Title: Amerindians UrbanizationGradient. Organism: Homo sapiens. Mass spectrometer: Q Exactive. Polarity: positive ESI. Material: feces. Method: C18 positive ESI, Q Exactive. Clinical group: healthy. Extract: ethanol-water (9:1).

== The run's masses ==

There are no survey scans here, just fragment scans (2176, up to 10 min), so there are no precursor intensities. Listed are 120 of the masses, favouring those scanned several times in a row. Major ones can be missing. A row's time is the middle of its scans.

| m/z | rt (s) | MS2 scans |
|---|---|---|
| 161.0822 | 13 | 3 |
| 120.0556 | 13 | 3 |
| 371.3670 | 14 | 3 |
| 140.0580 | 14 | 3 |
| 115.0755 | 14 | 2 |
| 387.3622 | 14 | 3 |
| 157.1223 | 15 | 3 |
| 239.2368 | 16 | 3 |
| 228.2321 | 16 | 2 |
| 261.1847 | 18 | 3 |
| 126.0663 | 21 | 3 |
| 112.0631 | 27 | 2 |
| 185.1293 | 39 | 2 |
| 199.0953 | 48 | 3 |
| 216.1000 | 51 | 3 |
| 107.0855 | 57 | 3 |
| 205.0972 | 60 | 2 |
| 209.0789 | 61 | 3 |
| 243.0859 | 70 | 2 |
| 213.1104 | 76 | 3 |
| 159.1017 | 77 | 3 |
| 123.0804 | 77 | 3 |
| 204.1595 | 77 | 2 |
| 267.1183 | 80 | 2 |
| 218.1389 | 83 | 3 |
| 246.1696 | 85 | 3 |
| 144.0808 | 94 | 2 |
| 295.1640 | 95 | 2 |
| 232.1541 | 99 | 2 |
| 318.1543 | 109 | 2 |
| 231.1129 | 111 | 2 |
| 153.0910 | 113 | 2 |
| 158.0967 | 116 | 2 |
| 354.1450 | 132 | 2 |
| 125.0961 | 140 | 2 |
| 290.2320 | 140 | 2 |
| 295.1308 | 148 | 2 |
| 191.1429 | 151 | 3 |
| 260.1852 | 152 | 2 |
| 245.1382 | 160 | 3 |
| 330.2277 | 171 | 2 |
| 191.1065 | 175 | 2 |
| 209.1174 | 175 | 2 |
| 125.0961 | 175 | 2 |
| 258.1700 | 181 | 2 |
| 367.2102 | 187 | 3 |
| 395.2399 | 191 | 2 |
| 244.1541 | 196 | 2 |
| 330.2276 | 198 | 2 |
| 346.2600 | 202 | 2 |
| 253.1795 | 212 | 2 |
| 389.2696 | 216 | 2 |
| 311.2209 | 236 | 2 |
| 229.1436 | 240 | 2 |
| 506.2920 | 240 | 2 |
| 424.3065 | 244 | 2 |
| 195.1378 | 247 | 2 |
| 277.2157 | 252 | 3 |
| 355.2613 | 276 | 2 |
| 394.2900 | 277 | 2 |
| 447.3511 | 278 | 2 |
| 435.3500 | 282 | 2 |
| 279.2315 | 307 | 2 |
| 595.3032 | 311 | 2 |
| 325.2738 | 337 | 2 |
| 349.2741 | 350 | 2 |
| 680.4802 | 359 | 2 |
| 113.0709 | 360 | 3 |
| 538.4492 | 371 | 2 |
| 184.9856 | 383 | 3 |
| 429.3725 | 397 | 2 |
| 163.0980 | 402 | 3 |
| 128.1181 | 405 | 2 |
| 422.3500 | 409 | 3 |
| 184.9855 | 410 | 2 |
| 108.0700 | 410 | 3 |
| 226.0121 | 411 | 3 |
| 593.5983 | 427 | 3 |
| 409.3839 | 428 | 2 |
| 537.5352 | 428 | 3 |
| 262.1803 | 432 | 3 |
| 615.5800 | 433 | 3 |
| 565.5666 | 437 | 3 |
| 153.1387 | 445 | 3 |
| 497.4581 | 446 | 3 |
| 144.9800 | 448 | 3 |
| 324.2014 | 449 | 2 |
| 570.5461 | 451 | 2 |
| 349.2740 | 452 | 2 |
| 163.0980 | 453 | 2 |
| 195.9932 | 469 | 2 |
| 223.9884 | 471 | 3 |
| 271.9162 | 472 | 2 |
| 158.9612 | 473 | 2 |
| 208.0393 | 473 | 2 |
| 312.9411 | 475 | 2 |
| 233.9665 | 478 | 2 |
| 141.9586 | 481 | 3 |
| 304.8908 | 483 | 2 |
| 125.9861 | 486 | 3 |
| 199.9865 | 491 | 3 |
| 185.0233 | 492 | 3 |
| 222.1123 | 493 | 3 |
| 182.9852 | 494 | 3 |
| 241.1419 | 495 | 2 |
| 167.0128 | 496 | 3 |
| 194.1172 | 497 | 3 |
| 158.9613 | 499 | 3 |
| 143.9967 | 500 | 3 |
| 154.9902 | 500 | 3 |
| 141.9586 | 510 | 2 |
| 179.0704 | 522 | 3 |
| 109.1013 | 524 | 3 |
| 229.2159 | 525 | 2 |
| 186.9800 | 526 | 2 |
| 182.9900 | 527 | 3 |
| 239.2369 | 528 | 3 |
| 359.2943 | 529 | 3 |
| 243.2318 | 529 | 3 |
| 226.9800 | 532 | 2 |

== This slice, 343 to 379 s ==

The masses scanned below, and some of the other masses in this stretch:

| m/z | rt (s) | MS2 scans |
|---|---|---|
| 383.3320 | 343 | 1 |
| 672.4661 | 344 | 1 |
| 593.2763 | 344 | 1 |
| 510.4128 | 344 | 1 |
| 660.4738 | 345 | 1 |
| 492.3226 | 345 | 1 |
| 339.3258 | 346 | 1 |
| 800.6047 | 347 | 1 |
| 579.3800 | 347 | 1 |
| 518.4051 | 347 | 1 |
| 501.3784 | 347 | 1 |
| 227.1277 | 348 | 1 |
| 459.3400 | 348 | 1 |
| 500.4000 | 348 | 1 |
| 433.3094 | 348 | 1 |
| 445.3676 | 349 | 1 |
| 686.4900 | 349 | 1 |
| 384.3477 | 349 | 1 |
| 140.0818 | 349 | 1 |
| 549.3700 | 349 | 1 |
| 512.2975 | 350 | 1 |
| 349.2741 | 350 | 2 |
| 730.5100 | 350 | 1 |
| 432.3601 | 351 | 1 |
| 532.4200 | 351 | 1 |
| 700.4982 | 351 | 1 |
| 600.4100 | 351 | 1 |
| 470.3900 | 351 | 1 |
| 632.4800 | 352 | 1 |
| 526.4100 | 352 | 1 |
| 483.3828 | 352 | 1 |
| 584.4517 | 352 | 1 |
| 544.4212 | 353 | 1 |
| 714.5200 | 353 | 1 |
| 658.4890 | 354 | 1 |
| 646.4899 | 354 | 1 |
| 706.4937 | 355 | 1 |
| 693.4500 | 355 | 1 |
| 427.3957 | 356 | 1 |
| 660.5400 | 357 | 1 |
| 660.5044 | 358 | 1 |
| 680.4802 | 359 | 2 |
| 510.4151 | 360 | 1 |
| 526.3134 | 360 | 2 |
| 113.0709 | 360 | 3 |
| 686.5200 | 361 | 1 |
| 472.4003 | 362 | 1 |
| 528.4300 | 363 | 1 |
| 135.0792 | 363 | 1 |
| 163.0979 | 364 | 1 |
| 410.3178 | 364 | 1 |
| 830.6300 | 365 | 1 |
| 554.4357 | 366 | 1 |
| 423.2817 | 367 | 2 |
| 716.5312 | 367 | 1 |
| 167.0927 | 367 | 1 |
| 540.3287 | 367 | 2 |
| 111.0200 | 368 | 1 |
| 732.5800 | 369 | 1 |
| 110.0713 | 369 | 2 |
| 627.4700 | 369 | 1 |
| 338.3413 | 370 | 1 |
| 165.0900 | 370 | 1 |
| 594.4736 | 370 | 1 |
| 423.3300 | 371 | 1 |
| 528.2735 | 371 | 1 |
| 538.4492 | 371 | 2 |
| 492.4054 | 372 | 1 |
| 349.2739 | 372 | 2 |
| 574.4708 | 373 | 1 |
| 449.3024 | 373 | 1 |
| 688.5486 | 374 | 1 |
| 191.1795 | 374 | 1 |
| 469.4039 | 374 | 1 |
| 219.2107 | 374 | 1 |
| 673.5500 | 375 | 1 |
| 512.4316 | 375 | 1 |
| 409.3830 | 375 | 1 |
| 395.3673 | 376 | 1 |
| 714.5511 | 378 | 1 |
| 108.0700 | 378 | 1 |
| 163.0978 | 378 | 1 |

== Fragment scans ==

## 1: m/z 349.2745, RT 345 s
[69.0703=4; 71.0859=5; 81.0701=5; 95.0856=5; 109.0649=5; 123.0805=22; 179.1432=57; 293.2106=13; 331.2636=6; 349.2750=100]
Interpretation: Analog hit: FA 18:3;O | [M+H]+ | delta +54.0470 | +C4H6. Ion C22H37O3+, neutral C22H36O3. The scaffold is a hypothesis.
Annotated peaks: 69.0703 C5H9+ | 71.0859 C5H11+ | 81.0701 C6H9+ | 95.0856 C7H11+ | 109.0649 C7H9O+ | 179.1432 C12H19O+ loss of C10H18O2 | 331.2636 C22H35O2+ loss of H2O | 349.2750 C22H37O3+ precursor

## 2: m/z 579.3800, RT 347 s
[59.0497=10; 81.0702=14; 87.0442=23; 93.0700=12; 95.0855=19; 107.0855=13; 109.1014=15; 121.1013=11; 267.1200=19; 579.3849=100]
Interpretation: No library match. No confident formula. Low-mass fragments fit 109.1014 C8H13+, 107.0855 C8H11+, 95.0855 C7H11+, 93.0700 C7H9+, 87.0442 C4H7O2+, 81.0702 C6H9+, 59.0497 C3H7O+.

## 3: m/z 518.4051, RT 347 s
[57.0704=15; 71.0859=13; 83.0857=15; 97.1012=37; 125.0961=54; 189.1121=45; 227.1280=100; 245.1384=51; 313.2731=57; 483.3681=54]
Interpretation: Ion formula probably C28H56NO7+.
Annotated peaks: 57.0704 C4H9+ | 71.0859 C5H11+ | 83.0857 C6H11+ | 97.1012 C7H13+ | 189.1121 C9H17O4+ | 227.1280 C12H19O4+ | 245.1384 C12H21O5+ | 313.2731 C19H37O3+ | 483.3681 C28H51O6+ loss of H2O + NH3

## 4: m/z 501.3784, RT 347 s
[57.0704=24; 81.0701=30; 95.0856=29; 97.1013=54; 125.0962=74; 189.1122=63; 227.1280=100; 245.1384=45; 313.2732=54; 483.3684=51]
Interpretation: Ion formula probably C28H53O7+.
Annotated peaks: 57.0704 C4H9+ | 81.0701 C6H9+ | 95.0856 C7H11+ | 97.1013 C7H13+ | 189.1122 C9H17O4+ | 227.1280 C12H19O4+ | 245.1384 C12H21O5+ | 313.2732 C19H37O3+ loss of C9H16O4 | 483.3684 C28H51O6+ loss of H2O

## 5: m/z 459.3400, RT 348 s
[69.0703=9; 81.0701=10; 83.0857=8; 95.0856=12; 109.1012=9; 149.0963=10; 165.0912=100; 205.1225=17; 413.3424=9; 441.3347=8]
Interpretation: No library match. No confident formula. Low-mass fragments fit 109.1012 C8H13+, 95.0856 C7H11+, 83.0857 C6H11+, 81.0701 C6H9+, 69.0703 C5H9+.

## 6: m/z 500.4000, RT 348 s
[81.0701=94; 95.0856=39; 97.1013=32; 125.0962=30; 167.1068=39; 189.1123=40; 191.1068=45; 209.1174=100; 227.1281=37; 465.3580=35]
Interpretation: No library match. No confident formula. Low-mass fragments fit 97.1013 C7H13+, 95.0856 C7H11+, 81.0701 C6H9+.

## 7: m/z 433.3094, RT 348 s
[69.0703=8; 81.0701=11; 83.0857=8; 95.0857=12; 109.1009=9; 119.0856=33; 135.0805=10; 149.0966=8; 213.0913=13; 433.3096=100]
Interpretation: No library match. Candidate ion formulas, none certain: C30H41O2+ 0.65. If C30H41O2+: assigned product ions: 213.0913 C14H13O2+, 149.0966 C10H13O+, 135.0805 C9H11O+, 119.0856 C9H11+, 109.1009 C8H13+, 95.0857 C7H11+, 83.0857 C6H11+, 81.0701 C6H9+, 69.0703 C5H9+.

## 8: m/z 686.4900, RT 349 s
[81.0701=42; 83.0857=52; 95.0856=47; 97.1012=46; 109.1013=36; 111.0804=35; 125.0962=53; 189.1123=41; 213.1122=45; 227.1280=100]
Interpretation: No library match. Candidate ion formulas, none certain: C41H69NO5P+ 0.14. Low-mass fragments fit 109.1013 C8H13+, 97.1012 C7H13+, 95.0856 C7H11+, 83.0857 C6H11+, 81.0701 C6H9+.

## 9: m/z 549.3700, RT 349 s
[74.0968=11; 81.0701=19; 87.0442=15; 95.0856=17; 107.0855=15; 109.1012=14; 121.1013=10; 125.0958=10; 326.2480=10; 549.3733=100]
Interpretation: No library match. Candidate ion formulas, none certain: C34H49N2O4+ 0.10. Low-mass fragments fit 109.1012 C8H13+, 107.0855 C8H11+, 95.0856 C7H11+, 87.0442 C4H7O2+, 81.0701 C6H9+, 74.0968 C4H12N+.

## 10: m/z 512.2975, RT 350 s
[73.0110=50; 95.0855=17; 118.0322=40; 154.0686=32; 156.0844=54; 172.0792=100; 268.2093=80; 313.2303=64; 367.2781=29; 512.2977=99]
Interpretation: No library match. No confident formula. Low-mass fragments fit 95.0855 C7H11+.

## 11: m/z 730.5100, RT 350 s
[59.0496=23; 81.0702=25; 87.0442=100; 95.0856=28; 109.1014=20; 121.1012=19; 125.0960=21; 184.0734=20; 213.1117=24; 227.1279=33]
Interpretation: Ion formula probably C39H72NO11+.
Annotated peaks: 59.0496 C3H7O+ | 81.0702 C6H9+ | 87.0442 C4H7O2+ | 95.0856 C7H11+ | 109.1014 C8H13+ | 213.1117 C11H17O4+ | 227.1279 C12H19O4+

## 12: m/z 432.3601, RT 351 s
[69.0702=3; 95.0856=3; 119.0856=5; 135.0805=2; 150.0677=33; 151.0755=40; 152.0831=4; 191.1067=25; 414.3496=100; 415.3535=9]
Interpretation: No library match. Candidate ion formulas, none certain: C26H46N3O2+ 0.66. If right, neutral C26H45N3O2, [M+H]+. If C26H46N3O2+: peaks explained: 414.3496 C26H44N3O+, 191.1067 C12H15O2+, 151.0755 C9H11O2+, 119.0856 C9H11+. Losses from the precursor: H2O to 414.3496.

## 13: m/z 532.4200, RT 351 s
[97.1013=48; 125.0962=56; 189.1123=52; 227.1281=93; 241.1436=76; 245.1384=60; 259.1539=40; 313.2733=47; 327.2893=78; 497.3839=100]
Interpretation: Ion formula probably C29H58NO7+.
Annotated peaks: 97.1013 C7H13+ | 189.1123 C9H17O4+ | 227.1281 C12H19O4+ | 241.1436 C13H21O4+ | 245.1384 C12H21O5+ | 259.1539 C13H23O5+ | 313.2733 C19H37O3+ | 327.2893 C20H39O3+ | 497.3839 C29H53O6+ loss of H2O + NH3

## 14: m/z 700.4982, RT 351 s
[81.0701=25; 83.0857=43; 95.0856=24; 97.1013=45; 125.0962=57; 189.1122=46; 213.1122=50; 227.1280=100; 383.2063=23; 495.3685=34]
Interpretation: Ion formula probably C38H70NO10+.
Annotated peaks: 81.0701 C6H9+ | 83.0857 C6H11+ | 95.0856 C7H11+ | 97.1013 C7H13+ | 189.1122 C9H17O4+ | 213.1122 C11H17O4+ | 227.1280 C12H19O4+ | 383.2063 C20H31O7+ | 495.3685 C29H51O6+

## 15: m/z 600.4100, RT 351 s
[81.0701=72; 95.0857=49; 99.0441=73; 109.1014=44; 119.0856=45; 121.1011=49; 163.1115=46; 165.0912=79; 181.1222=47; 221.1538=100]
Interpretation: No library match. Candidate ion formulas, none certain: C32H58NO9+ 0.38. Low-mass fragments fit 119.0856 C9H11+, 109.1014 C8H13+, 95.0857 C7H11+, 81.0701 C6H9+.

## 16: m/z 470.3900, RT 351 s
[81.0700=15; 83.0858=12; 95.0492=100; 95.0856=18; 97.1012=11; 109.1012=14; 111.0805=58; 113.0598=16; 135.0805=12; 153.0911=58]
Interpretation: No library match. No confident formula. Low-mass fragments fit 109.1012 C8H13+, 97.1012 C7H13+, 95.0856 C7H11+, 83.0858 C6H11+, 81.0700 C6H9+.

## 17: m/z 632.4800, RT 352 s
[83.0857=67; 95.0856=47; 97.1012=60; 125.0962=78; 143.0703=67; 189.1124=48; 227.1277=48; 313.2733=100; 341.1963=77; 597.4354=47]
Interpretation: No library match. No confident formula. Low-mass fragments fit 97.1012 C7H13+, 95.0856 C7H11+, 83.0857 C6H11+.

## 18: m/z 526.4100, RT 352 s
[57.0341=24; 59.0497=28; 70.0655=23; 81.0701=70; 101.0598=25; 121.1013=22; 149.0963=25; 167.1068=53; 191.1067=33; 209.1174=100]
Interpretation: Ion formula probably C30H56NO6+.
Annotated peaks: 57.0341 C3H5O+ | 59.0497 C3H7O+ | 81.0701 C6H9+ | 101.0598 C5H9O2+ | 149.0963 C10H13O+ | 167.1068 C10H15O2+ | 191.1067 C12H15O2+ | 209.1174 C12H17O3+

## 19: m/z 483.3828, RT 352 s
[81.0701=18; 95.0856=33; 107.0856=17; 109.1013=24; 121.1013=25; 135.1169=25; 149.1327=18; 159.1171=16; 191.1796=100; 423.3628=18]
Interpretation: C32H51O3+; most likely C32H50O3 as [M+H]+. No structure assigned. Class: Prenol lipids.
Annotated peaks: 81.0701 C6H9+ | 95.0856 C7H11+ | 107.0856 C8H11+ | 109.1013 C8H13+ | 149.1327 C11H17+ | 159.1171 C12H15+ | 191.1796 C14H23+ | 423.3628 C30H47O+ loss of C2H4O2

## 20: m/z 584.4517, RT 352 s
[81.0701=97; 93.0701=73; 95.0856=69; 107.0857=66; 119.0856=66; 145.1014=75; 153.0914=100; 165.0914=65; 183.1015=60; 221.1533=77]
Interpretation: C33H62NO7+; most likely C33H58O7 as [M+NH4]+. No structure assigned.
Annotated peaks: 81.0701 C6H9+ | 93.0701 C7H9+ | 95.0856 C7H11+ | 107.0857 C8H11+ | 119.0856 C9H11+ | 145.1014 C11H13+ | 153.0914 C9H13O2+ | 165.0914 C10H13O2+ | 183.1015 C10H15O3+ | 221.1533 C14H21O2+

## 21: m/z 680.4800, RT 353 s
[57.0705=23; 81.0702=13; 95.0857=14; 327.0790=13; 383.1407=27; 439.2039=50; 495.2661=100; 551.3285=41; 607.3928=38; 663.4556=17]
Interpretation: Likely Tris(2,4-di-tert-butylphenyl)phosphate, CC(C)(C)c1ccc(OP(=O)(Oc2ccc(C(C)(C)C)cc2C(C)(C)C)Oc2ccc(C(C)(C)C)cc2C(C)(C)C)c(C(C)(C)C)c1 (C42H63O4P, [M+NH4]+). Class: Organic phosphoric acids and derivatives.
Annotated peaks: 57.0705 C4H9+ (*C(C)(C)C) | 81.0702 C6H9+ | 95.0857 C7H11+ | 383.1407 C22H24O4P+ | 439.2039 C26H32O4P+ | 495.2661 C30H40O4P+ loss of C12H27N | 551.3285 C34H48O4P+ loss of C8H19N | 607.3928 C38H56O4P+ loss of C4H11N | 663.4556 C42H64O4P+ loss of NH3
Possible structures for C42H63O4P [M+NH4]+ (probability): 0.80 Tris(2,4-di-tert-butylphenyl)phosphate, CC(C)(C)c1ccc(OP(=O)(Oc2ccc(C(C)(C)C)cc2C(C)(C)C)Oc2ccc(C(C)(C)C)cc2C(C)(C)C)c(C(C)(C)C)c1 | 0.20 not listed

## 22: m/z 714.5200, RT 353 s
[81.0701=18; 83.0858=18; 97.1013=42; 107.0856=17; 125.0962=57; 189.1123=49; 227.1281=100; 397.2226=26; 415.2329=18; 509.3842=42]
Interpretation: Ion formula probably C39H72NO10+.
Annotated peaks: 81.0701 C6H9+ | 83.0858 C6H11+ | 97.1013 C7H13+ | 107.0856 C8H11+ | 189.1123 C9H17O4+ | 227.1281 C12H19O4+ | 397.2226 C21H33O7+ | 415.2329 C21H35O8+ | 509.3842 C30H53O6+

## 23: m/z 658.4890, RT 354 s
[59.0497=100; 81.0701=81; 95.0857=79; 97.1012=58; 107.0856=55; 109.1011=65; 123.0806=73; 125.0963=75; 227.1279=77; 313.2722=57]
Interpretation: C36H68NO9+; most likely C36H64O9 as [M+NH4]+. No structure assigned. A better scan would help confirm this.
Annotated peaks: 59.0497 C3H7O+ | 81.0701 C6H9+ | 95.0857 C7H11+ | 97.1012 C7H13+ | 107.0856 C8H11+ | 109.1011 C8H13+ | 123.0806 C8H11O+ | 227.1279 C12H19O4+ | 313.2722 C19H37O3+

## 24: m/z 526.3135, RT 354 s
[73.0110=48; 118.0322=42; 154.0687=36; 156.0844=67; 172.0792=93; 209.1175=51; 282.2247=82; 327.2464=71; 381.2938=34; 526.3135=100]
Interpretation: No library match. No confident formula.

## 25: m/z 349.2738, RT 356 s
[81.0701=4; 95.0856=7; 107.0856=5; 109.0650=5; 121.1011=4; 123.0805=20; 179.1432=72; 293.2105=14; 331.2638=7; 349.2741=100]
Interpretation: Tentatively 12,15-Epoxy-13,14-dimethyleicosa-10,12,14-trienoic acid, CCCCCc1oc(C=CCCCCCCCCC(=O)O)c(C)c1C or a related isomer (C22H36O3, [M+H]+). Class: Fatty Acyls.
Annotated peaks: 81.0701 C6H9+ | 95.0856 C7H11+ | 107.0856 C8H11+ | 109.0650 C7H9O+ | 123.0805 C8H11O+ | 179.1432 C12H19O+ loss of C10H18O2 | 293.2105 C18H29O3+ loss of C4H8 | 331.2638 C22H35O2+ loss of H2O | 349.2741 C22H37O3+ precursor

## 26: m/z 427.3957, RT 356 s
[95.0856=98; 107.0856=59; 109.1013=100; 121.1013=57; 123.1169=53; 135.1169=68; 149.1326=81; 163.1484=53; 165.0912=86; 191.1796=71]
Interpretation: C30H51O+; most likely C30H50O as [M+H]+. No structure assigned. Class: Prenol lipids.
Annotated peaks: 95.0856 C7H11+ | 107.0856 C8H11+ | 109.1013 C8H13+ | 123.1169 C9H15+ | 149.1326 C11H17+ | 163.1484 C12H19+ | 191.1796 C14H23+
Possible structures for C30H50O [M+H]+ (probability): 0.29 Friedelin, CC1C(=O)CCC2C1(C)CCC1C2(C)CCC2(C)C3CC(C)(C)CCC3(C)CCC12C | 0.08 Germanicol, CC1(C)C=C2C3CCC4C5(C)CCC(O)C(C)(C)C5CCC4(C)C3(C)CCC2(C)CC1 | 0.05 CC1C(=O)CCC2C1(C)CCC1(C)C3(C)CCC4(C)CCC(C)(C)CC4C3CCC21C | 0.03 CC1CC(C)(C)CC2C1CCC1(C)C3CCC4(C)C(C)C(=O)CCC4C3(C)CCC21C | 0.55 not listed

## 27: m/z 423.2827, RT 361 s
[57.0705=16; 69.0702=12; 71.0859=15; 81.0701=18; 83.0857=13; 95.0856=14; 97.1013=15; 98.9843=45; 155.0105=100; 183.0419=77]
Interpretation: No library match. No confident formula. Low-mass fragments fit 97.1013 C7H13+, 95.0856 C7H11+, 83.0857 C6H11+, 81.0701 C6H9+, 71.0859 C5H11+, 69.0702 C5H9+, 57.0705 C4H9+.

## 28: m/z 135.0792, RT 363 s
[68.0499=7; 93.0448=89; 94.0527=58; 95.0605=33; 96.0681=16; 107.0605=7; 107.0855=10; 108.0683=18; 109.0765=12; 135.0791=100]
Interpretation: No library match. No confident formula. Losses from the precursor: HCN to 108.0683, CO to 107.0855. Low-mass fragments fit 107.0855 C8H11+, 107.0605 C6H7N2+, 95.0605 C5H7N2+, 93.0448 C5H5N2+, 68.0499 C4H6N+.

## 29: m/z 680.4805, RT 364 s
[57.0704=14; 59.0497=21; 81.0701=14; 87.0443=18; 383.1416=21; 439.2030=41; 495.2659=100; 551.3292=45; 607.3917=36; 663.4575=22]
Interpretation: Likely Tris(2,4-di-tert-butylphenyl)phosphate, CC(C)(C)c1ccc(OP(=O)(Oc2ccc(C(C)(C)C)cc2C(C)(C)C)Oc2ccc(C(C)(C)C)cc2C(C)(C)C)c(C(C)(C)C)c1 (C42H63O4P, [M+NH4]+). Class: Organic phosphoric acids and derivatives.
Annotated peaks: 57.0704 C4H9+ (*C(C)(C)C) | 59.0497 C3H7O+ | 81.0701 C6H9+ | 383.1416 C22H24O4P+ | 439.2030 C26H32O4P+ | 495.2659 C30H40O4P+ loss of C12H27N | 551.3292 C34H48O4P+ loss of C8H19N | 607.3917 C38H56O4P+ loss of C4H11N | 663.4575 C42H64O4P+ loss of NH3
Possible structures for C42H63O4P [M+NH4]+ (probability): 0.80 Tris(2,4-di-tert-butylphenyl)phosphate, CC(C)(C)c1ccc(OP(=O)(Oc2ccc(C(C)(C)C)cc2C(C)(C)C)Oc2ccc(C(C)(C)C)cc2C(C)(C)C)c(C(C)(C)C)c1 | 0.20 not listed

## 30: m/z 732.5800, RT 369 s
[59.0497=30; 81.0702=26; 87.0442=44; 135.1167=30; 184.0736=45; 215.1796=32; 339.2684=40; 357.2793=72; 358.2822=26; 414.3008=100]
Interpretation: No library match. No confident formula. Low-mass fragments fit 87.0442 C4H7O2+, 81.0702 C6H9+, 59.0497 C3H7O+.

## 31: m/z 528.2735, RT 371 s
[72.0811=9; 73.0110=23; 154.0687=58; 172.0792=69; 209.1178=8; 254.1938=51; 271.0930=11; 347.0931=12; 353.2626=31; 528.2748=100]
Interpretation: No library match. No confident formula. Low-mass fragments fit 72.0811 C4H10N+.

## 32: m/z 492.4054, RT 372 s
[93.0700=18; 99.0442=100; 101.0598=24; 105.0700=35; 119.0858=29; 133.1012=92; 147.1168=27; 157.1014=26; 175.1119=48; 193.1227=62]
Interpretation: Ion formula probably C30H54NO4+. Another ion of the same compound would help confirm this.
Annotated peaks: 93.0700 C7H9+ | 99.0442 C5H7O2+ | 101.0598 C5H9O2+ | 105.0700 C8H9+ | 119.0858 C9H11+ | 147.1168 C11H15+ | 157.1014 C12H13+ | 175.1119 C12H15O+ | 193.1227 C12H17O2+

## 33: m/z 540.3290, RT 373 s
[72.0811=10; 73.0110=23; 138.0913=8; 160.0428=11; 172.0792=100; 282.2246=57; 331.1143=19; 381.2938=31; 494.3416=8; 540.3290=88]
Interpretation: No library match. No confident formula. Low-mass fragments fit 72.0811 C4H10N+.

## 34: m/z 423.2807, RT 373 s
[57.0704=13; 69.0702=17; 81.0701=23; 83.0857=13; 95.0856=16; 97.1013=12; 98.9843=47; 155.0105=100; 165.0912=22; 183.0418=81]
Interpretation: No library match. No confident formula. Low-mass fragments fit 97.1013 C7H13+, 95.0856 C7H11+, 83.0857 C6H11+, 81.0701 C6H9+, 69.0702 C5H9+, 57.0704 C4H9+.

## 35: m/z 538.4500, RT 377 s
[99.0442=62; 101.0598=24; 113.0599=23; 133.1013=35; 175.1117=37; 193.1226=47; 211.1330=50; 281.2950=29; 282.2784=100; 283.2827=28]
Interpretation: Ion formula probably C32H60NO5+. A better scan would help confirm this.
Annotated peaks: 99.0442 C5H7O2+ | 101.0598 C5H9O2+ | 113.0599 C6H9O2+ | 175.1117 C12H15O+ | 193.1226 C12H17O2+ | 211.1330 C12H19O3+ | 282.2784 C18H36NO+

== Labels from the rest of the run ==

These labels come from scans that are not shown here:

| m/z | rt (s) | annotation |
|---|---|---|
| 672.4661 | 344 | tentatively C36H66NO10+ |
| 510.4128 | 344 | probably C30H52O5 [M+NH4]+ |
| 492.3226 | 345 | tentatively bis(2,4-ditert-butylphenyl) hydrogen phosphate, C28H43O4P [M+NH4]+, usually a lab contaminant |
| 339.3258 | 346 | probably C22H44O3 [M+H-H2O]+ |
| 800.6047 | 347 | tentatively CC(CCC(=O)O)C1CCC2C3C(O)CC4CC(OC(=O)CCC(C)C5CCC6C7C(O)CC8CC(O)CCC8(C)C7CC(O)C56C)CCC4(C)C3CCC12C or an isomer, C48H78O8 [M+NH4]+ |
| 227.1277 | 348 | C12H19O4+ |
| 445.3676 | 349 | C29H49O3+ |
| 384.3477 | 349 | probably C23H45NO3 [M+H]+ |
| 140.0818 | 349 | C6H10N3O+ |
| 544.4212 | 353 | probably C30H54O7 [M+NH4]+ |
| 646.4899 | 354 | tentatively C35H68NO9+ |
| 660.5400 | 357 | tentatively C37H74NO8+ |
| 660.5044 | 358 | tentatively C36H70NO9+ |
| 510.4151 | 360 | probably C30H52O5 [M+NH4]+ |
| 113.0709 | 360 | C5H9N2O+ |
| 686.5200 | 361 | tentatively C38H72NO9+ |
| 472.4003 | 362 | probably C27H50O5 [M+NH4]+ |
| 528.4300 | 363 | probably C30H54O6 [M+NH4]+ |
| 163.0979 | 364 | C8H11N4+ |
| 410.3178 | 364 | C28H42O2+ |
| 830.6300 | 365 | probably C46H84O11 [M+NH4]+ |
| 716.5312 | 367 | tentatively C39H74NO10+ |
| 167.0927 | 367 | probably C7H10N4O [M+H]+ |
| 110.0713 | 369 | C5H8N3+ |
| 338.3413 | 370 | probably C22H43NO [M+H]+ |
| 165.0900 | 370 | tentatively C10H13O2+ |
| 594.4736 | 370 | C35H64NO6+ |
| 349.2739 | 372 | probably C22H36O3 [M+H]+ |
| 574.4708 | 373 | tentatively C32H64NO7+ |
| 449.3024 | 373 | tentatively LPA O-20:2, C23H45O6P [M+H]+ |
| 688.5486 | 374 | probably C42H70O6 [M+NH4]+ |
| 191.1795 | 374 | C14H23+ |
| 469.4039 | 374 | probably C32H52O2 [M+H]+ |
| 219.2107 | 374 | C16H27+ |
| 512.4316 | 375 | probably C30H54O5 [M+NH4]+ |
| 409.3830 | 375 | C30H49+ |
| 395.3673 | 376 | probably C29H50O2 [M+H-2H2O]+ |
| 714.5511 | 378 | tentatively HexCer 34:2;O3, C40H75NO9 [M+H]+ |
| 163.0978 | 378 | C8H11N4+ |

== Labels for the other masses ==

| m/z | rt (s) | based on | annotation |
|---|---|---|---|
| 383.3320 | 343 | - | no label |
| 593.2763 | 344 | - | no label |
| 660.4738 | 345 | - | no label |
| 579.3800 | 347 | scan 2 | no label |
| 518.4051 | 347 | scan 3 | tentatively C28H56NO7+ |
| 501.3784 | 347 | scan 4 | tentatively C28H53O7+ |
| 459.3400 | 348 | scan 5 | no label |
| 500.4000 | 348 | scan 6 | no label |
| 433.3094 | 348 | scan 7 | no label |
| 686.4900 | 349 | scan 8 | no label |
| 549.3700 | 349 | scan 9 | no label |
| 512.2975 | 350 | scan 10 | no label |
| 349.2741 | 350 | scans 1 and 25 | tentatively 12,15-Epoxy-13,14-dimethyleicosa-10,12,14-trienoic acid or an isomer, C22H36O3 [M+H]+ |
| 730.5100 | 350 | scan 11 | tentatively C39H72NO11+ |
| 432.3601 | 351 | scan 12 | no label |
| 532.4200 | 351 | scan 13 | tentatively C29H58NO7+ |
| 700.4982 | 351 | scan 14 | tentatively C38H70NO10+ |
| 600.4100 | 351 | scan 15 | no label |
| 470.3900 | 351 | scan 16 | no label |
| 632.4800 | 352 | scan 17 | no label |
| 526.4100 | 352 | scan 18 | tentatively C30H56NO6+ |
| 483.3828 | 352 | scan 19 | probably C32H50O3 [M+H]+ |
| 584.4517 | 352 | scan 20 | probably C33H58O7 [M+NH4]+ |
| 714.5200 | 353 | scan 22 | tentatively C39H72NO10+ |
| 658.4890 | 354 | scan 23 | probably C36H64O9 [M+NH4]+ |
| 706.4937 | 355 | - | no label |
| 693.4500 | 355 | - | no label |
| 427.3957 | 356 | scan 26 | probably C30H50O [M+H]+ |
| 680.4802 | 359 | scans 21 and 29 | likely Tris(2,4-di-tert-butylphenyl)phosphate, C42H63O4P [M+NH4]+, usually a lab contaminant |
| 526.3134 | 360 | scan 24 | no label |
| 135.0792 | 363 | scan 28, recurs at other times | no label (perhaps background, or a peak's tail) |
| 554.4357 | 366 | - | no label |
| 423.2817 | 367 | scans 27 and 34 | no label |
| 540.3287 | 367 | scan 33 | no label |
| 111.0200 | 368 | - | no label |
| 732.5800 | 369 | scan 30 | no label |
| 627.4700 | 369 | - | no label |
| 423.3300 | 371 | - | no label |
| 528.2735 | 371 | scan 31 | no label |
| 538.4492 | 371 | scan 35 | tentatively C32H60NO5+ |
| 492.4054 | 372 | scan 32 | tentatively C30H54NO4+ |
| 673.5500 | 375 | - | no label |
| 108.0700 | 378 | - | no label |